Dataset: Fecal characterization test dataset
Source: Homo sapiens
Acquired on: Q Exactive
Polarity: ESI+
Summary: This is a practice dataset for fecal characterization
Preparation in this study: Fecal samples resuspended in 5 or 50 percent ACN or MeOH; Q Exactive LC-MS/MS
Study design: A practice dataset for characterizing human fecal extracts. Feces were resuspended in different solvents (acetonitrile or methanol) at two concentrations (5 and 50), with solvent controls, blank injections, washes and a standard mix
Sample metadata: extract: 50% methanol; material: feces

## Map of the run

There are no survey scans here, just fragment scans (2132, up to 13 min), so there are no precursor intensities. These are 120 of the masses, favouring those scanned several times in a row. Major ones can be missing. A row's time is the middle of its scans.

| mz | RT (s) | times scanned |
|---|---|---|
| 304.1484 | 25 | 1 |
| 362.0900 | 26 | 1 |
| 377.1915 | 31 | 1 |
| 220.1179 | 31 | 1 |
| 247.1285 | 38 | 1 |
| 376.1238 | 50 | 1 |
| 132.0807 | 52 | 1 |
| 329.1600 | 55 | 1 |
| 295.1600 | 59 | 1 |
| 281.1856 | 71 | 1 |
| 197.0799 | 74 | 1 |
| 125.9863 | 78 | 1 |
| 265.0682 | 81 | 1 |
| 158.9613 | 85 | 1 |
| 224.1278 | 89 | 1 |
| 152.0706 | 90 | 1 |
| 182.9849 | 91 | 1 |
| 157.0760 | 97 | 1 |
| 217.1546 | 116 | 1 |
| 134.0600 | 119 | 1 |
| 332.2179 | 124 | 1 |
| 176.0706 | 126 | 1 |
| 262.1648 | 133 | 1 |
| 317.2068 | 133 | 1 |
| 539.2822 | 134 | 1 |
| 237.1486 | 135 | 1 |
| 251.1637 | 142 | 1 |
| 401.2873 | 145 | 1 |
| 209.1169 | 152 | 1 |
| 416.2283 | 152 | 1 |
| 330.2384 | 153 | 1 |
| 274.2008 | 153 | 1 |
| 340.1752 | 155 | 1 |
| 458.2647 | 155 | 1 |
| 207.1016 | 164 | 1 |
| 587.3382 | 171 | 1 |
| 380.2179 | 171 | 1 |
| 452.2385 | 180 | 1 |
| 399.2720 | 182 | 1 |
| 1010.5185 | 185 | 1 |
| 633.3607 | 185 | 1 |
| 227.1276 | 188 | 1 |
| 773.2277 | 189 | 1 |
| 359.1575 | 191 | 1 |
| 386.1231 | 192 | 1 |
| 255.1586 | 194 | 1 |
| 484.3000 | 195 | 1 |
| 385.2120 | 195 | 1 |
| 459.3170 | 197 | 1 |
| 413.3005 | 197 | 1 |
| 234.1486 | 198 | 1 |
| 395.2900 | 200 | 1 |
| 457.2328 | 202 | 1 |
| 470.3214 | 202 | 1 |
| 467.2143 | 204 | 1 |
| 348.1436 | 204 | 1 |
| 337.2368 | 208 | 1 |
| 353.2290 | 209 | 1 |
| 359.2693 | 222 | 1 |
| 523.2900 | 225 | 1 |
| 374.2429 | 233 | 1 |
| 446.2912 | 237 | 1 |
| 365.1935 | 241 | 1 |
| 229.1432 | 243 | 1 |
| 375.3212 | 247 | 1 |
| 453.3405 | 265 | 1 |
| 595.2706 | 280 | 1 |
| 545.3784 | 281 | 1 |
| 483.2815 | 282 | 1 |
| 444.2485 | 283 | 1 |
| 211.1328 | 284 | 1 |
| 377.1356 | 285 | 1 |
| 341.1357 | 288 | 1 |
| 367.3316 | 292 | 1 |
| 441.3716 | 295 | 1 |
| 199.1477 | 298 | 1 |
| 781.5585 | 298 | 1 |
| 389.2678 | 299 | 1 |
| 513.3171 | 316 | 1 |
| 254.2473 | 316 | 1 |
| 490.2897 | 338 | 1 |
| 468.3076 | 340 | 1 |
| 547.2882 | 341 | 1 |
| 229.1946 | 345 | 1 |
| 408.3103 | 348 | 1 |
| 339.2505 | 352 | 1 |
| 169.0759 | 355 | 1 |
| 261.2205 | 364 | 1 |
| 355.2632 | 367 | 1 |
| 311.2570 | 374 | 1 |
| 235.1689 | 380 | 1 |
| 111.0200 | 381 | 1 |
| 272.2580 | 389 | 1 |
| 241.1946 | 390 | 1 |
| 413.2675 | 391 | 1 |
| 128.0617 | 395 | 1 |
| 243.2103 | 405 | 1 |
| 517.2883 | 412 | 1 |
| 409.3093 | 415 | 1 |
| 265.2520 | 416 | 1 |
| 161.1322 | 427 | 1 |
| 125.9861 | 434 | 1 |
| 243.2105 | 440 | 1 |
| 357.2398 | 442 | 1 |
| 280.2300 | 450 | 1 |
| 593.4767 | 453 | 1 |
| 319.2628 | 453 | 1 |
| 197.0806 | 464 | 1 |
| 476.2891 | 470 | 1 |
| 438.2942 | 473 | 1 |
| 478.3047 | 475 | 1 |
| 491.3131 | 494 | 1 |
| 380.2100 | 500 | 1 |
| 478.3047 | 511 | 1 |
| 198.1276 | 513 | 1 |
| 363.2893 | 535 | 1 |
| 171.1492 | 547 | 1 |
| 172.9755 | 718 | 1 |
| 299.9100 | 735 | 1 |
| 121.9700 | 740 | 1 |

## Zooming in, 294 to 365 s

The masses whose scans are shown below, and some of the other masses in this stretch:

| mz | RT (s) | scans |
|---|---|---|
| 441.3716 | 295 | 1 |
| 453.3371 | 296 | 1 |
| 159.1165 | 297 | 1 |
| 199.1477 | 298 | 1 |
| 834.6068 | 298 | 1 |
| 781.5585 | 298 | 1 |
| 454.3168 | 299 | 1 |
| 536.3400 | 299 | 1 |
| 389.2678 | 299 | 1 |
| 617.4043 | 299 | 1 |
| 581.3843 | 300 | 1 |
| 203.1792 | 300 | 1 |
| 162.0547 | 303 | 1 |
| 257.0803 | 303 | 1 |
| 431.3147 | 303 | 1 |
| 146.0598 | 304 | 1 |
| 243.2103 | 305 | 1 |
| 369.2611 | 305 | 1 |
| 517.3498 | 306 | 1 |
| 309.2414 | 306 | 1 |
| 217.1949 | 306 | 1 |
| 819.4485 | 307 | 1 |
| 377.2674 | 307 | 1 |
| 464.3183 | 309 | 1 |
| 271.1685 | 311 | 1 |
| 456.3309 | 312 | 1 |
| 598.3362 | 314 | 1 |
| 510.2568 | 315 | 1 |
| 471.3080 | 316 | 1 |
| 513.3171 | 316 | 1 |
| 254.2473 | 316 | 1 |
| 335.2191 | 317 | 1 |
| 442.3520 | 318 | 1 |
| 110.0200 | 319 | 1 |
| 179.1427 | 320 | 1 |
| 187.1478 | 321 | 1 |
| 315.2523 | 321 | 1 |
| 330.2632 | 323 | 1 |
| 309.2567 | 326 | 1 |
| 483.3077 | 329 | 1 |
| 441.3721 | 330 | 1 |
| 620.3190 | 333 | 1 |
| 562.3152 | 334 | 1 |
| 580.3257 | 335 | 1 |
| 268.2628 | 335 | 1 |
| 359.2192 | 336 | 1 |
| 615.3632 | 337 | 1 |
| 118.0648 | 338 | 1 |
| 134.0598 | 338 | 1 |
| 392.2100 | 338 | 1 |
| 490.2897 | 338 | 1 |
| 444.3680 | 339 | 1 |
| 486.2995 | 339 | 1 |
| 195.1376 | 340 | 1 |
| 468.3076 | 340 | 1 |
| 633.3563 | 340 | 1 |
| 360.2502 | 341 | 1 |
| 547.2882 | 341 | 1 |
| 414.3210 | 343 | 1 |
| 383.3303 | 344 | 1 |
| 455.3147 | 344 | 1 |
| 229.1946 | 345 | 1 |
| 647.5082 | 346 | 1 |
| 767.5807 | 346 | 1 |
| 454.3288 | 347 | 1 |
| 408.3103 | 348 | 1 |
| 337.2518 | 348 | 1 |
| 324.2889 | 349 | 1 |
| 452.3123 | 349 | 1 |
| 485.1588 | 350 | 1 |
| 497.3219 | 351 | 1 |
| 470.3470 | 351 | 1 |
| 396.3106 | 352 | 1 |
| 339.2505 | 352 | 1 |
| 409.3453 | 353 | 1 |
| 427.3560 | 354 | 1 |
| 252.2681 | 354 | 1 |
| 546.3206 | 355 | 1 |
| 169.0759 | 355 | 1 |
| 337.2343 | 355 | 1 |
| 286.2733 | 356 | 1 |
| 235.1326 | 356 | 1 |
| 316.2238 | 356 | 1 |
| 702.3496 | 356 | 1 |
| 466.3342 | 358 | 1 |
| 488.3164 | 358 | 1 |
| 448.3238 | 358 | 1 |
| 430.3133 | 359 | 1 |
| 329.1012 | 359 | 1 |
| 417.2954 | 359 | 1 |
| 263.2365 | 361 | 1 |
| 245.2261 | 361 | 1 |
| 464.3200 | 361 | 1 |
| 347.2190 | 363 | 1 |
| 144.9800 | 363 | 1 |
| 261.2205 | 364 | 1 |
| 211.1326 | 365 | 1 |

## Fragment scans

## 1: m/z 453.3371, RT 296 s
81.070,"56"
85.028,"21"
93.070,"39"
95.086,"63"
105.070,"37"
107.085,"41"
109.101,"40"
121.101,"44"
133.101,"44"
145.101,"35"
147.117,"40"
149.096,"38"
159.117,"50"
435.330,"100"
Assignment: Fragments with one fitting formula: 159.117 C12H15+, 149.096 C10H13O+, 147.117 C11H15+, 145.101 C11H13+, 133.101 C10H13+, 121.101 C9H13+, 109.101 C8H13+, 107.085 C8H11+, 105.070 C8H9+, 95.086 C7H11+, 93.070 C7H9+, 85.028 C4H5O2+, 81.070 C6H9+.

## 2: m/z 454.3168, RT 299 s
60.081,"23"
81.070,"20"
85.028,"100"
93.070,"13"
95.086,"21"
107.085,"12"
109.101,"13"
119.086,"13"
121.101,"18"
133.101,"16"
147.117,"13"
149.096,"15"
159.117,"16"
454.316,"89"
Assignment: [M+H]+ of CAR 18:3;O2, C25H43NO6 (rule-based lipid annotation). The places of the oxygens and of any double bond are not determined.
Annotated peaks: 454.316 C25H44NO6+ (precursor); 159.117 C12H15+; 149.096 C10H13O+; 147.117 C11H15+; 133.101 C10H13+; 121.101 C9H13+; 119.086 C9H11+; 109.101 C8H13+; 107.085 C8H11+; 95.086 C7H11+; 93.070 C7H9+; 85.028 C4H5O2+; 81.070 C6H9+; 60.081 C3H10N+

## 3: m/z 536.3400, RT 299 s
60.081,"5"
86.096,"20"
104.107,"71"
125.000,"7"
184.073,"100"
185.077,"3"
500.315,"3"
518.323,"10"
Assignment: Fragments with one fitting formula: 104.107 C5H14NO+, 86.096 C5H12N+. Commonly read as 104.107 (choline), though other structures fit.

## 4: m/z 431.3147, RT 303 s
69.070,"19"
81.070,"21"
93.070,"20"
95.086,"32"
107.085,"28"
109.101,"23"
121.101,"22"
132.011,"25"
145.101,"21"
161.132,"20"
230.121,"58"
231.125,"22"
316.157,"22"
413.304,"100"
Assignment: Likely CC(CCCC(CO)C(=O)O)C1CCC2C3C(O)CC4CC(O)CCC4(C)C3CC(O)C12C or a close isomer (C27H46O6, [M+H-2H2O]+). Confidence 0.85. Likely class: Steroids and steroid derivatives.
Ranked candidates for C27H46O6 [M+H-2H2O]+: CC(CCCC(CO)C(=O)O)C1CCC2C3C(O)CC4CC(O)CCC4(C)C3CC(O)C12C 26%; CC(CCC(O)C(C)C(=O)O)C1CCC2C3C(O)CC4CC(O)CCC4(C)C3CC(O)C12C 7%; CC(CC(O)CC(C)C1CCC2C3C(O)CC4CC(O)CCC4(C)C3CC(O)C12C)C(=O)O 4%; none of these 63%
Annotated peaks: 413.304 C27H41O3+; 161.132 C12H17+; 145.101 C11H13+; 121.101 C9H13+; 109.101 C8H13+; 107.085 C8H11+; 95.086 C7H11+; 93.070 C7H9+; 81.070 C6H9+; 69.070 C5H9+

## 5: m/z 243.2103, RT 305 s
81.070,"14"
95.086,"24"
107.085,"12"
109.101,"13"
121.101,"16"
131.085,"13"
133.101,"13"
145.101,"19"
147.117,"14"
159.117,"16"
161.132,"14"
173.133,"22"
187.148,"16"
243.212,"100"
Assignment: Neutral losses: C4H8 to 187.148. Formula candidates: C18H27+ 0.89. If C18H27+: fragment formulas: 187.148 C14H19+, 173.133 C13H17+, 161.132 C12H17+, 159.117 C12H15+, 147.117 C11H15+, 145.101 C11H13+, 133.101 C10H13+, 131.085 C10H11+, 121.101 C9H13+, 109.101 C8H13+, 107.085 C8H11+, 95.086 C7H11+, 81.070 C6H9+.

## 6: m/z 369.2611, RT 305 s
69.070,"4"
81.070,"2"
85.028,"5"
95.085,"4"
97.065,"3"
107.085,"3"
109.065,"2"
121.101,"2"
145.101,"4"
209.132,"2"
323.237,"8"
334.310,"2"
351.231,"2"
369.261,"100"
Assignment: Fragments with one fitting formula: 145.101 C11H13+, 121.101 C9H13+, 109.065 C7H9O+, 107.085 C8H11+, 97.065 C6H9O+, 95.085 C7H11+, 85.028 C4H5O2+, 81.070 C6H9+, 69.070 C5H9+.

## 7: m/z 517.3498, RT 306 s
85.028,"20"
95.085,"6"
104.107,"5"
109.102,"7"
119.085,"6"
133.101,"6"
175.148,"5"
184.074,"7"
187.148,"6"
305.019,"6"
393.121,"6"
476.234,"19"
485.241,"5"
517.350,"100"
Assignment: Fragments with one fitting formula: 133.101 C10H13+, 119.085 C9H11+, 109.102 C8H13+, 104.107 C5H14NO+, 95.085 C7H11+, 85.028 C4H5O2+. Commonly read as 104.107 (choline), though other structures fit.

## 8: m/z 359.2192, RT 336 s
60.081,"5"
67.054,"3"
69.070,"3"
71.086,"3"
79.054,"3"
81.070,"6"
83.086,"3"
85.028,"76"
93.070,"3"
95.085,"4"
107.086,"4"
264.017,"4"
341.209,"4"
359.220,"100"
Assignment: Tentative composition C20H32NaO4+. Confidence 0.53.
Annotated peaks: 359.220 C20H32NaO4+ (precursor); 341.209 C20H30NaO3+; 107.086 C8H11+; 95.085 C7H11+; 93.070 C7H9+; 85.028 C4H5O2+; 81.070 C6H9+; 69.070 C5H9+; 67.054 C5H7+

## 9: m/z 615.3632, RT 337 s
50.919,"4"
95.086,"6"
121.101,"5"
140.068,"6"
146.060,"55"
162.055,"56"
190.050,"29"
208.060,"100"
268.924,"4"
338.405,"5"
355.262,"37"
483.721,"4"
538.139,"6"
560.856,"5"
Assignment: Tentative composition C34H51N2O8+. Confidence 0.65. Likely class: Steroids and steroid derivatives.
Annotated peaks: 355.262 C24H35O2+; 208.060 C10H10NO4+; 190.050 C10H8NO3+; 162.055 C9H8NO2+; 146.060 C9H8NO+; 121.101 C9H13+; 95.086 C7H11+

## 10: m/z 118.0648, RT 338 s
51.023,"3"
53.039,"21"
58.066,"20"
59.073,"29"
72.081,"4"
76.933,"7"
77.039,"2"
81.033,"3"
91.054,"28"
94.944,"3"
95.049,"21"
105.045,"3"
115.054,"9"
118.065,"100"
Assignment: The ion is C8H8N+.

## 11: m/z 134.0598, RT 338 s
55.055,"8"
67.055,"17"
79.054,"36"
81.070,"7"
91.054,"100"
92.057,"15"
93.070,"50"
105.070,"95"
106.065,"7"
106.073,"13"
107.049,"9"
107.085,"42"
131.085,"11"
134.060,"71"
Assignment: The ion is C8H8NO+.

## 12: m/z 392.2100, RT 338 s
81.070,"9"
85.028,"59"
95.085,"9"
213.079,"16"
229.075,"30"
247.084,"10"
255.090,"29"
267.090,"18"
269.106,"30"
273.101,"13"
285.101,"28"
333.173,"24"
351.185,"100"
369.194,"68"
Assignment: Likely iron adduct ion: FeC18H37N2O2Na+. Confidence 0.63.

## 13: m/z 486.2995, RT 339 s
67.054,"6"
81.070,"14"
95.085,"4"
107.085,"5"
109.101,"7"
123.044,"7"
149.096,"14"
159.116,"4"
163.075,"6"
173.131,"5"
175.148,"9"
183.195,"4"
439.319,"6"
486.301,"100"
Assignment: C27H45NNaO3S+; most likely C27H45NO3S as [M+Na]+. No structure assigned. This ion alone may not settle the call. Confidence 0.70.
Annotated peaks: 486.301 C27H45NNaO3S+ (precursor); 439.319 C27H44NaO3+; 175.148 C13H19+; 163.075 C10H11O2+; 159.116 C12H15+; 149.096 C10H13O+; 123.044 C7H7O2+; 109.101 C8H13+; 107.085 C8H11+; 95.085 C7H11+; 81.070 C6H9+; 67.054 C5H7+

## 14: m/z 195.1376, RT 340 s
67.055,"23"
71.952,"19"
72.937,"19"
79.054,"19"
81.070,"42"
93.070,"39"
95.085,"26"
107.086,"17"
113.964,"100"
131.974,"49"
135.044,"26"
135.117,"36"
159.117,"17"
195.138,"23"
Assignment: C12H19O2+; most likely C12H18O2 as [M+H]+. No structure assigned. Confidence 0.94. Likely class: Lactones.
Annotated peaks: 195.138 C12H19O2+ (precursor); 159.117 C12H15+; 135.117 C10H15+; 107.086 C8H11+; 95.085 C7H11+; 93.070 C7H9+; 81.070 C6H9+; 79.054 C6H7+; 67.055 C5H7+

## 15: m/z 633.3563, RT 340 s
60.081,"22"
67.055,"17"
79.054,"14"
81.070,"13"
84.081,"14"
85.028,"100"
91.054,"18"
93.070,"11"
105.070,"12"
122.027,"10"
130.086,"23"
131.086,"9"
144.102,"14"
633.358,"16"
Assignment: Fragments with one fitting formula: 144.102 C7H14NO2+, 131.086 C10H11+, 130.086 C6H12NO2+, 105.070 C8H9+, 93.070 C7H9+, 91.054 C7H7+, 85.028 C4H5O2+, 84.081 C5H10N+, 81.070 C6H9+, 79.054 C6H7+, 67.055 C5H7+, 60.081 C3H10N+. Commonly read as 91.054 (benzyl or tropylium), 85.028 (the acylcarnitine marker), though other structures fit. Formula candidates: C34H53N2O7S+ 0.26.

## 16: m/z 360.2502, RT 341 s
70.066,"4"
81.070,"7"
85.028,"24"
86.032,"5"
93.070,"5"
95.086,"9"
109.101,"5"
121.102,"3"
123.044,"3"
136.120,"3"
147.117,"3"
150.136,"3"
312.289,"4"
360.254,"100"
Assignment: Tentative composition C22H34NO3+. Confidence 0.78.
Annotated peaks: 360.254 C22H34NO3+ (precursor); 147.117 C11H15+; 123.044 C7H7O2+; 121.102 C9H13+; 109.101 C8H13+; 95.086 C7H11+; 93.070 C7H9+; 85.028 C4H5O2+; 81.070 C6H9+; 70.066 C4H8N+

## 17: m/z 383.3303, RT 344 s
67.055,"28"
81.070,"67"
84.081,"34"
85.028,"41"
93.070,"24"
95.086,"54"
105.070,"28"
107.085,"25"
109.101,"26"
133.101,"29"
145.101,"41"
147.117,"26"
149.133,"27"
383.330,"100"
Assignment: Fragments with one fitting formula: 149.133 C11H17+, 147.117 C11H15+, 145.101 C11H13+, 133.101 C10H13+, 109.101 C8H13+, 107.085 C8H11+, 105.070 C8H9+, 95.086 C7H11+, 93.070 C7H9+, 85.028 C4H5O2+, 84.081 C5H10N+, 81.070 C6H9+, 67.055 C5H7+. Commonly read as 84.081 (lysine or pipecolate immonium), though other structures fit.

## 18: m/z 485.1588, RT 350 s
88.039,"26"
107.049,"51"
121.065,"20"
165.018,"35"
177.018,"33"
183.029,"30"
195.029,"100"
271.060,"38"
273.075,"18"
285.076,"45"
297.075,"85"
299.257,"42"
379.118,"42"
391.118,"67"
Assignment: C29H25O7+; most likely C29H24O7 as [M+H]+. No structure assigned. Confidence 0.97.
Annotated peaks: 391.118 C23H19O6+; 379.118 C22H19O6+; 297.075 C17H13O5+; 285.076 C16H13O5+; 273.075 C15H13O5+; 271.060 C15H11O5+; 195.029 C9H7O5+; 183.029 C8H7O5+; 177.018 C9H5O4+; 165.018 C8H5O4+; 121.065 C8H9O+; 107.049 C7H7O+

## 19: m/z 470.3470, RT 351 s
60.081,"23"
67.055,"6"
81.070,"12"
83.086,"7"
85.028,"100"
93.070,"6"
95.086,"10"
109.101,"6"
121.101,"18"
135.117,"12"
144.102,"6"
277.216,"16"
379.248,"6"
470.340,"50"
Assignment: [M+H]+ of CAR 19:2;O2, C26H47NO6 (rule-based lipid annotation). Only the carbons, unsaturation and extra oxygens of the chain are known.
Annotated peaks: 277.216 C18H29O2+; 144.102 C7H14NO2+; 135.117 C10H15+; 121.101 C9H13+; 109.101 C8H13+; 95.086 C7H11+; 93.070 C7H9+; 85.028 C4H5O2+; 83.086 C6H11+; 81.070 C6H9+; 67.055 C5H7+; 60.081 C3H10N+

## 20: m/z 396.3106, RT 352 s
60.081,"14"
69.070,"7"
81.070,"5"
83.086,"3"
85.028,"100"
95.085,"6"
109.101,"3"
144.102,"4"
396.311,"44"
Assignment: The ion is C23H42NO4+. Confidence 1.00. Likely class: Fatty Acyls.
Annotated peaks: 396.311 C23H42NO4+ (precursor); 95.085 C7H11+; 85.028 C4H5O2+; 81.070 C6H9+; 69.070 C5H9+; 60.081 C3H10N+

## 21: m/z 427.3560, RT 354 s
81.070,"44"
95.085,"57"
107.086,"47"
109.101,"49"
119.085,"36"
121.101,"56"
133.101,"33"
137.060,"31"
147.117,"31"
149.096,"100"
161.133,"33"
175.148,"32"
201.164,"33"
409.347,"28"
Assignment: The ion is C29H47O2+. Confidence 0.97.
Annotated peaks: 409.347 C29H45O+; 201.164 C15H21+; 175.148 C13H19+; 161.133 C12H17+; 149.096 C10H13O+; 147.117 C11H15+; 137.060 C8H9O2+; 133.101 C10H13+; 121.101 C9H13+; 119.085 C9H11+; 109.101 C8H13+; 107.086 C8H11+; 95.085 C7H11+; 81.070 C6H9+

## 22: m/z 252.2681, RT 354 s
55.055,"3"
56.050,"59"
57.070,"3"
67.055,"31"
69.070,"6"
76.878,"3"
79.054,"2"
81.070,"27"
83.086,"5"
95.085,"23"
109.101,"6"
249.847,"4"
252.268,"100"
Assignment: The ion is C17H34N+. Confidence 0.99.
Annotated peaks: 252.268 C17H34N+ (precursor); 109.101 C8H13+; 95.085 C7H11+; 83.086 C6H11+; 81.070 C6H9+; 79.054 C6H7+; 69.070 C5H9+; 67.055 C5H7+; 57.070 C4H9+; 56.050 C3H6N+; 55.055 C4H7+

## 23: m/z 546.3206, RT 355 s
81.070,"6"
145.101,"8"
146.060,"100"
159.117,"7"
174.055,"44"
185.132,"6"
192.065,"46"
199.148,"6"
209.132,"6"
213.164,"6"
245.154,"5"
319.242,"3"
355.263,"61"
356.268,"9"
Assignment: Tentative composition C34H44NO5+. This ion alone may not settle the call. Confidence 0.69.
Annotated peaks: 355.263 C24H35O2+; 245.154 C16H21O2+; 213.164 C16H21+; 209.132 C16H17+; 199.148 C15H19+; 192.065 C10H10NO3+; 185.132 C14H17+; 174.055 C10H8NO2+; 159.117 C12H15+; 146.060 C9H8NO+; 145.101 C11H13+; 81.070 C6H9+

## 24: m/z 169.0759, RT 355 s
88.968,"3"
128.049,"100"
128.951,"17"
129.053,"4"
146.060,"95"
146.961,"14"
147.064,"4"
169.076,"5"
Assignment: Likely calcium adduct ion: CaC5H13N4+. Confidence 0.74.

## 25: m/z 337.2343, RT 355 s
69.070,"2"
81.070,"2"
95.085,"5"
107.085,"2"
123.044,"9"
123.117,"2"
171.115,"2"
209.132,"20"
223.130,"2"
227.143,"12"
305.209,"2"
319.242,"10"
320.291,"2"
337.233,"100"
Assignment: Tentative composition C18H34NaO4+. A better scan would help confirm this.

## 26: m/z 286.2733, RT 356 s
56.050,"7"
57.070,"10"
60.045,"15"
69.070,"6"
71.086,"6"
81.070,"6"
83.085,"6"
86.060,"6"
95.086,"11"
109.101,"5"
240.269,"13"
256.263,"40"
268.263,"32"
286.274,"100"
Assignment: The ion is C17H36NO2+. Confidence 1.00. Likely class: Organooxygen compounds.
Annotated peaks: 286.274 C17H36NO2+ (precursor); 268.263 C17H34NO+; 256.263 C16H34NO+; 240.269 C16H34N+; 109.101 C8H13+; 95.086 C7H11+; 86.060 C4H8NO+; 83.085 C6H11+; 81.070 C6H9+; 71.086 C5H11+; 69.070 C5H9+; 60.045 C2H6NO+; 57.070 C4H9+; 56.050 C3H6N+

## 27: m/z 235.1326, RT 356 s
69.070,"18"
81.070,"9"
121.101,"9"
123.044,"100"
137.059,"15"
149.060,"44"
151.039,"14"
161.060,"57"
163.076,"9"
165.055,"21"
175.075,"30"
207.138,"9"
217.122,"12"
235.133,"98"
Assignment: The ion is C14H19O3+. Confidence 1.00.
Annotated peaks: 235.133 C14H19O3+ (precursor); 217.122 C14H17O2+; 207.138 C13H19O2+; 175.075 C11H11O2+; 165.055 C9H9O3+; 163.076 C10H11O2+; 161.060 C10H9O2+; 151.039 C8H7O3+; 149.060 C9H9O2+; 137.059 C8H9O2+; 123.044 C7H7O2+; 121.101 C9H13+; 81.070 C6H9+; 69.070 C5H9+

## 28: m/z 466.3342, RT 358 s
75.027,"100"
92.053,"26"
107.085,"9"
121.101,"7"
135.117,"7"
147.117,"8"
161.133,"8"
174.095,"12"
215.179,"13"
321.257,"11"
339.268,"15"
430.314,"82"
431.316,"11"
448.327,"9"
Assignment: C27H48NO3S+; most likely C27H47NO3S as [M+H]+. No structure assigned. Confidence 0.99.
Ranked candidates for C27H47NO3S [M+H]+: CSCCNC(=O)CCC(C)C1CCC2C3CCC4CC(O)CCC4(C)C3CC(O)C12C 43%; CSCCNC(=O)CCC(C)C1CCC2C3C(O)CC4CC(O)CCC4(C)C3CCC12C 19%; none of these 38%
Annotated peaks: 430.314 C27H44NOS+; 339.268 C24H35O+; 321.257 C24H33+; 215.179 C16H23+; 174.095 C8H16NOS+; 161.133 C12H17+; 147.117 C11H15+; 135.117 C10H15+; 121.101 C9H13+; 107.085 C8H11+; 92.053 C3H10NS+; 75.027 C3H7S+

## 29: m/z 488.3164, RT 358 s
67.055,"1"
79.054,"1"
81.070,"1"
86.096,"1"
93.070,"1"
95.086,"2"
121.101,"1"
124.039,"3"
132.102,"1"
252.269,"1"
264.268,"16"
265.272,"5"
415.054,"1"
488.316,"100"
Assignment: Comes out with scan 28, and the two masses fit one molecule, C27H47NO3S, as [M+H]+ there and [M+Na]+ here. [M+Na]+ of C27H47NO3S; a weak lead is CSCCNC(=O)CCC(C)C1CCC2C3CCC4CC(O)CCC4(C)C3CC(O)C12C or something close to it. This ion alone may not settle the call. Confidence 0.52.
Annotated peaks: 488.316 C27H47NNaO3S+ (precursor); 264.268 C18H34N+; 252.269 C17H34N+; 132.102 C6H14NO2+; 124.039 C6H6NO2+; 121.101 C9H13+; 95.086 C7H11+; 93.070 C7H9+; 86.096 C5H12N+; 81.070 C6H9+; 79.054 C6H7+; 67.055 C5H7+

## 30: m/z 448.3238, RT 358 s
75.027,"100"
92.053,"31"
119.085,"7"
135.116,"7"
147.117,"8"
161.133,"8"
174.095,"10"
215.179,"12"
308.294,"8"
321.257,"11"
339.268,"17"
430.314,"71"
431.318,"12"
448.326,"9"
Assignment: Appears at about the same time as scan 28, and the two masses fit one molecule, C27H47NO3S, as [M+H]+ there and [M+H-H2O]+ here. So this ion is probably C27H46NO2S+.
Annotated peaks: 448.326 C27H46NO2S+ (precursor); 430.314 C27H44NOS+; 339.268 C24H35O+; 321.257 C24H33+; 215.179 C16H23+; 174.095 C8H16NOS+; 161.133 C12H17+; 147.117 C11H15+; 135.116 C10H15+; 119.085 C9H11+; 92.053 C3H10NS+; 75.027 C3H7S+

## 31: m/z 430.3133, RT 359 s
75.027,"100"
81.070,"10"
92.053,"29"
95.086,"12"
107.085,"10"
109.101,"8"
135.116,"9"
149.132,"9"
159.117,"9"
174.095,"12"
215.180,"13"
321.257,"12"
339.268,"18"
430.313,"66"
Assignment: Appears at about the same time as scan 28, and the two masses fit one molecule, C27H47NO3S, as [M+H]+ there and [M+H-2H2O]+ here. The ion is then C27H44NOS+.
Annotated peaks: 430.313 C27H44NOS+ (precursor); 339.268 C24H35O+; 321.257 C24H33+; 215.180 C16H23+; 174.095 C8H16NOS+; 159.117 C12H15+; 149.132 C11H17+; 135.116 C10H15+; 109.101 C8H13+; 107.085 C8H11+; 95.086 C7H11+; 92.053 C3H10NS+; 81.070 C6H9+; 75.027 C3H7S+

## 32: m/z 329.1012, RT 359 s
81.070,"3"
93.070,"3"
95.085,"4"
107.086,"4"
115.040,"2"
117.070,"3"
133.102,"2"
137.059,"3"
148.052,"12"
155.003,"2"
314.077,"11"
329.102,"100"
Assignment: C18H17O6+; most likely C18H16O6 as [M+H]+. No structure assigned. Confidence 0.95.
Ranked candidates for C18H16O6 [M+H]+: 3-(2,4-dimethoxyphenyl)-7-hydroxy-6-methoxychromen-4-one, COc1ccc(-c2coc3cc(O)c(OC)cc3c2=O)c(OC)c1 14%; Eriophorin b, COc1cc(O)c2c(=O)c(-c3ccc(O)c(C)c3OC)coc2c1 4%; none of these 82%
Annotated peaks: 329.102 C18H17O6+ (precursor); 314.077 C17H14O6+•; 148.052 C9H8O2+•; 137.059 C8H9O2+; 133.102 C10H13+; 117.070 C9H9+; 115.040 C5H7O3+; 107.086 C8H11+; 95.085 C7H11+; 93.070 C7H9+; 81.070 C6H9+

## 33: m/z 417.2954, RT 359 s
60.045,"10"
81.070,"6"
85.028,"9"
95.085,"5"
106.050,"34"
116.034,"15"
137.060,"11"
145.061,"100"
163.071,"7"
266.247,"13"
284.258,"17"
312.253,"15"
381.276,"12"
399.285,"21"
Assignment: C21H41N2O6+; most likely C21H40N2O6 as [M+H]+. No structure assigned. Confidence 0.98. Likely class: Carboxylic acids and derivatives.
Ranked candidates for C21H40N2O6 [M+H]+: CCCCCCCCCCCCCC(O)CC(=O)NCC(=O)NC(CO)C(=O)O (in silico) 15%; CC(C)CCCCCCCCCCC(O)CC(=O)NCC(=O)NC(CO)C(=O)O (in silico) 6%; none of these 79%
Annotated peaks: 399.285 C21H39N2O5+; 381.276 C21H37N2O4+; 312.253 C18H34NO3+; 284.258 C17H34NO2+; 266.247 C17H32NO+; 163.071 C5H11N2O4+; 145.061 C5H9N2O3+; 137.060 C8H9O2+; 116.034 C4H6NO3+; 106.050 C3H8NO3+; 95.085 C7H11+; 85.028 C4H5O2+; 81.070 C6H9+; 60.045 C2H6NO+

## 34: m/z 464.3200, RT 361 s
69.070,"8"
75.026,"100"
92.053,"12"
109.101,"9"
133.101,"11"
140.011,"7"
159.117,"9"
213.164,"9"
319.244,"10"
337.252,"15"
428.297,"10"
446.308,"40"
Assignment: The ion is C27H46NO3S+. Confidence 0.92. Likely class: Steroids and steroid derivatives.
Annotated peaks: 446.308 C27H44NO2S+; 428.297 C27H42NOS+; 337.252 C24H33O+; 319.244 C21H35S+; 213.164 C16H21+; 159.117 C12H15+; 133.101 C10H13+; 109.101 C8H13+; 92.053 C3H10NS+; 75.026 C3H7S+; 69.070 C5H9+

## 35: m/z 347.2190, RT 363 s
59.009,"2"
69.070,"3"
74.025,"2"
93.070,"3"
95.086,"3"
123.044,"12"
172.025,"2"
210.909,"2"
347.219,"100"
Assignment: C19H32NaO4+; most likely C19H32O4 as [M+Na]+. No structure assigned. Confidence 0.70.
Ranked candidates for C19H32O4 [M+Na]+: Protolichesterinic acid, C=C1C(=O)OC(CCCCCCCCCCCCC)C1C(=O)O 15%; bis(3-methylbutyl) 3-methylcyclohex-4-ene-1,2-dicarboxylate, CC(C)CCOC(=O)C1CC=CC(C)C1C(=O)OCCC(C)C 4%; 4-hydroxy-6-(14-hydroxytetradecyl)-pyran-2-one, O=c1cc(O)cc(CCCCCCCCCCCCCCO)o1 3%; none of these 78%
Annotated peaks: 347.219 C19H32NaO4+ (precursor); 123.044 C7H7O2+; 95.086 C7H11+; 93.070 C7H9+; 69.070 C5H9+

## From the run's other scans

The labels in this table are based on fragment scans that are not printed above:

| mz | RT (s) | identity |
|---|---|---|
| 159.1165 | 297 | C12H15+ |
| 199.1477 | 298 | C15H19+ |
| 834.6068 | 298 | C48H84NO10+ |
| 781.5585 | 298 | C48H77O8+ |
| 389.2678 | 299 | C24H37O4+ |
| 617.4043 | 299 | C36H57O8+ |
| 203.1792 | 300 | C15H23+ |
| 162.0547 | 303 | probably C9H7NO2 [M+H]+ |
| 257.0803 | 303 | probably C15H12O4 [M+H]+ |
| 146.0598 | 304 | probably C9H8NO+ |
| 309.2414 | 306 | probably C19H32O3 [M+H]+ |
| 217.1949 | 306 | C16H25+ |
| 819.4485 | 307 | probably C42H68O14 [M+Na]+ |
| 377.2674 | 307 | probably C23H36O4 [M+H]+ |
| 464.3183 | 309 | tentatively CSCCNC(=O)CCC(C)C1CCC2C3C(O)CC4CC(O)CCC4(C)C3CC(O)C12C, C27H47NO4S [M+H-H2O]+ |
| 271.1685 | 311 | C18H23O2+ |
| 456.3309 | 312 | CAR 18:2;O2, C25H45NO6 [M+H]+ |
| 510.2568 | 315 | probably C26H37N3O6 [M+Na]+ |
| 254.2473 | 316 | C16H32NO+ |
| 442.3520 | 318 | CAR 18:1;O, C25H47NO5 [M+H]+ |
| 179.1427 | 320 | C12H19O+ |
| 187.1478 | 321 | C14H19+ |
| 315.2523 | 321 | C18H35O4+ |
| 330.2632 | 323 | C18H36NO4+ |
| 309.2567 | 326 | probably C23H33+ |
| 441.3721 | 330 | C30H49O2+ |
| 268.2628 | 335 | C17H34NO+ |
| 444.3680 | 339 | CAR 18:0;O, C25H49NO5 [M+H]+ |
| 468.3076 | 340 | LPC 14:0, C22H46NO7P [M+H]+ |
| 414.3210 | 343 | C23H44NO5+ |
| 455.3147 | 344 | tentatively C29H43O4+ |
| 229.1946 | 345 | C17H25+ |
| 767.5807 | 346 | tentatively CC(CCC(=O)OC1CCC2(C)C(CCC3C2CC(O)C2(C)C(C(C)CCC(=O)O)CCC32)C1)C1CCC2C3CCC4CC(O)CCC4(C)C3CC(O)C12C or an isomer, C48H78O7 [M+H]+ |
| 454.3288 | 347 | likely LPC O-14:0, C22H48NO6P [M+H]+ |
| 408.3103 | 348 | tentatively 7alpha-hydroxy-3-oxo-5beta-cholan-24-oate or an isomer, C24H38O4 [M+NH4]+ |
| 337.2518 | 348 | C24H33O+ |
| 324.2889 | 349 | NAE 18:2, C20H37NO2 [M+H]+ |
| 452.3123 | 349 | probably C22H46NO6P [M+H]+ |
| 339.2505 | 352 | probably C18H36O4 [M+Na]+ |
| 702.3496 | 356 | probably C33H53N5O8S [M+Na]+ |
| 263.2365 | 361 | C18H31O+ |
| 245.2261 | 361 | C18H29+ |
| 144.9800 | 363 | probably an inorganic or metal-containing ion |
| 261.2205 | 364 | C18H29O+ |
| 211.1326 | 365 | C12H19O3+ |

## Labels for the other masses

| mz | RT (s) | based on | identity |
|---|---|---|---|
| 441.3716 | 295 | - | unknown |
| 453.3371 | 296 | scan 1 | unknown |
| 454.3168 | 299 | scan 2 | CAR 18:3;O2, C25H43NO6 [M+H]+ |
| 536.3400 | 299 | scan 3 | unknown |
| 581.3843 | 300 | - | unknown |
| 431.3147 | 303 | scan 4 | likely CC(CCCC(CO)C(=O)O)C1CCC2C3C(O)CC4CC(O)CCC4(C)C3CC(O)C12C or an isomer, C27H46O6 [M+H-2H2O]+ |
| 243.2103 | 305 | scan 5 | unknown |
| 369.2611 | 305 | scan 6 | unknown |
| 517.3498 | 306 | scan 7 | unknown |
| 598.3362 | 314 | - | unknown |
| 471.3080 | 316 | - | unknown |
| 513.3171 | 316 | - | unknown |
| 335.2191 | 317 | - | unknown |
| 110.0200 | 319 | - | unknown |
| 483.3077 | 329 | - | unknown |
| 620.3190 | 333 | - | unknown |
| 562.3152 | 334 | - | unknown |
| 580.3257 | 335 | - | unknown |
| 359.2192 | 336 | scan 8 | tentatively C20H32NaO4+ |
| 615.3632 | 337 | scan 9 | tentatively C34H51N2O8+ |
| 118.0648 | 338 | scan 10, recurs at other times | probably C8H8N+ (perhaps background, or a peak's tail) |
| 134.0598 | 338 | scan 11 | probably C8H8NO+ |
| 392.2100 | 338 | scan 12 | probably an iron adduct ion |
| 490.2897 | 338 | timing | probably [M+Na]+ of the molecule that gives 468.3076 (LPC 14:0) |
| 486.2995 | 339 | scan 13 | probably C27H45NO3S [M+Na]+ |
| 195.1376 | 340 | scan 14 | probably C12H18O2 [M+H]+ |
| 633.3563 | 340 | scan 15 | unknown |
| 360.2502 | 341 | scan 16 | tentatively C22H34NO3+ |
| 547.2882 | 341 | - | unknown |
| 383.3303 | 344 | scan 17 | unknown |
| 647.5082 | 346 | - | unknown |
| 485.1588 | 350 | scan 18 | probably C29H24O7 [M+H]+ |
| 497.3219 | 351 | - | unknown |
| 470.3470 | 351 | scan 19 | CAR 19:2;O2, C26H47NO6 [M+H]+ |
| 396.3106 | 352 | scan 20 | C23H42NO4+ |
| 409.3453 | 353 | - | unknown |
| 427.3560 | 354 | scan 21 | C29H47O2+ |
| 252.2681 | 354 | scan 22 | C17H34N+ |
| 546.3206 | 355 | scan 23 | tentatively C34H44NO5+ |
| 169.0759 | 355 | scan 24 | probably a calcium adduct ion |
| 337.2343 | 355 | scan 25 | tentatively C18H34NaO4+ |
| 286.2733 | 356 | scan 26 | C17H36NO2+ |
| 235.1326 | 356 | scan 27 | C14H19O3+ |
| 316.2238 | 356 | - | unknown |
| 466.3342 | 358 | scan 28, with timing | probably [M+H]+ of the molecule that gives 488.3164 (C27H47NO3S) |
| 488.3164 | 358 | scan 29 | tentatively CSCCNC(=O)CCC(C)C1CCC2C3CCC4CC(O)CCC4(C)C3CC(O)C12C or an isomer, C27H47NO3S [M+Na]+ |
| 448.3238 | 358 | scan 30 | C27H46NO2S+ |
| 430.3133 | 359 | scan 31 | tentatively C27H44NOS+ |
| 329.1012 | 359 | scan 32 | probably C18H16O6 [M+H]+ |
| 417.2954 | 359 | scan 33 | probably C21H40N2O6 [M+H]+ |
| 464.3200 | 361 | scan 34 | C27H46NO3S+ |
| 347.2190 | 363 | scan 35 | probably C19H32O4 [M+Na]+ |

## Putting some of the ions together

- At 340 s, 2 masses probably come from one molecule, LPC 14:0 (C22H46NO7P): 468.3076 [M+H]+ and 490.2897 [M+Na]+.
- At 358 s, 2 masses probably come from one molecule, tentatively CSCCNC(=O)CCC(C)C1CCC2C3CCC4CC(O)CCC4(C)C3CC(O)C12C or an isomer (C27H47NO3S): 488.3164 [M+Na]+ and 466.3342 [M+H]+.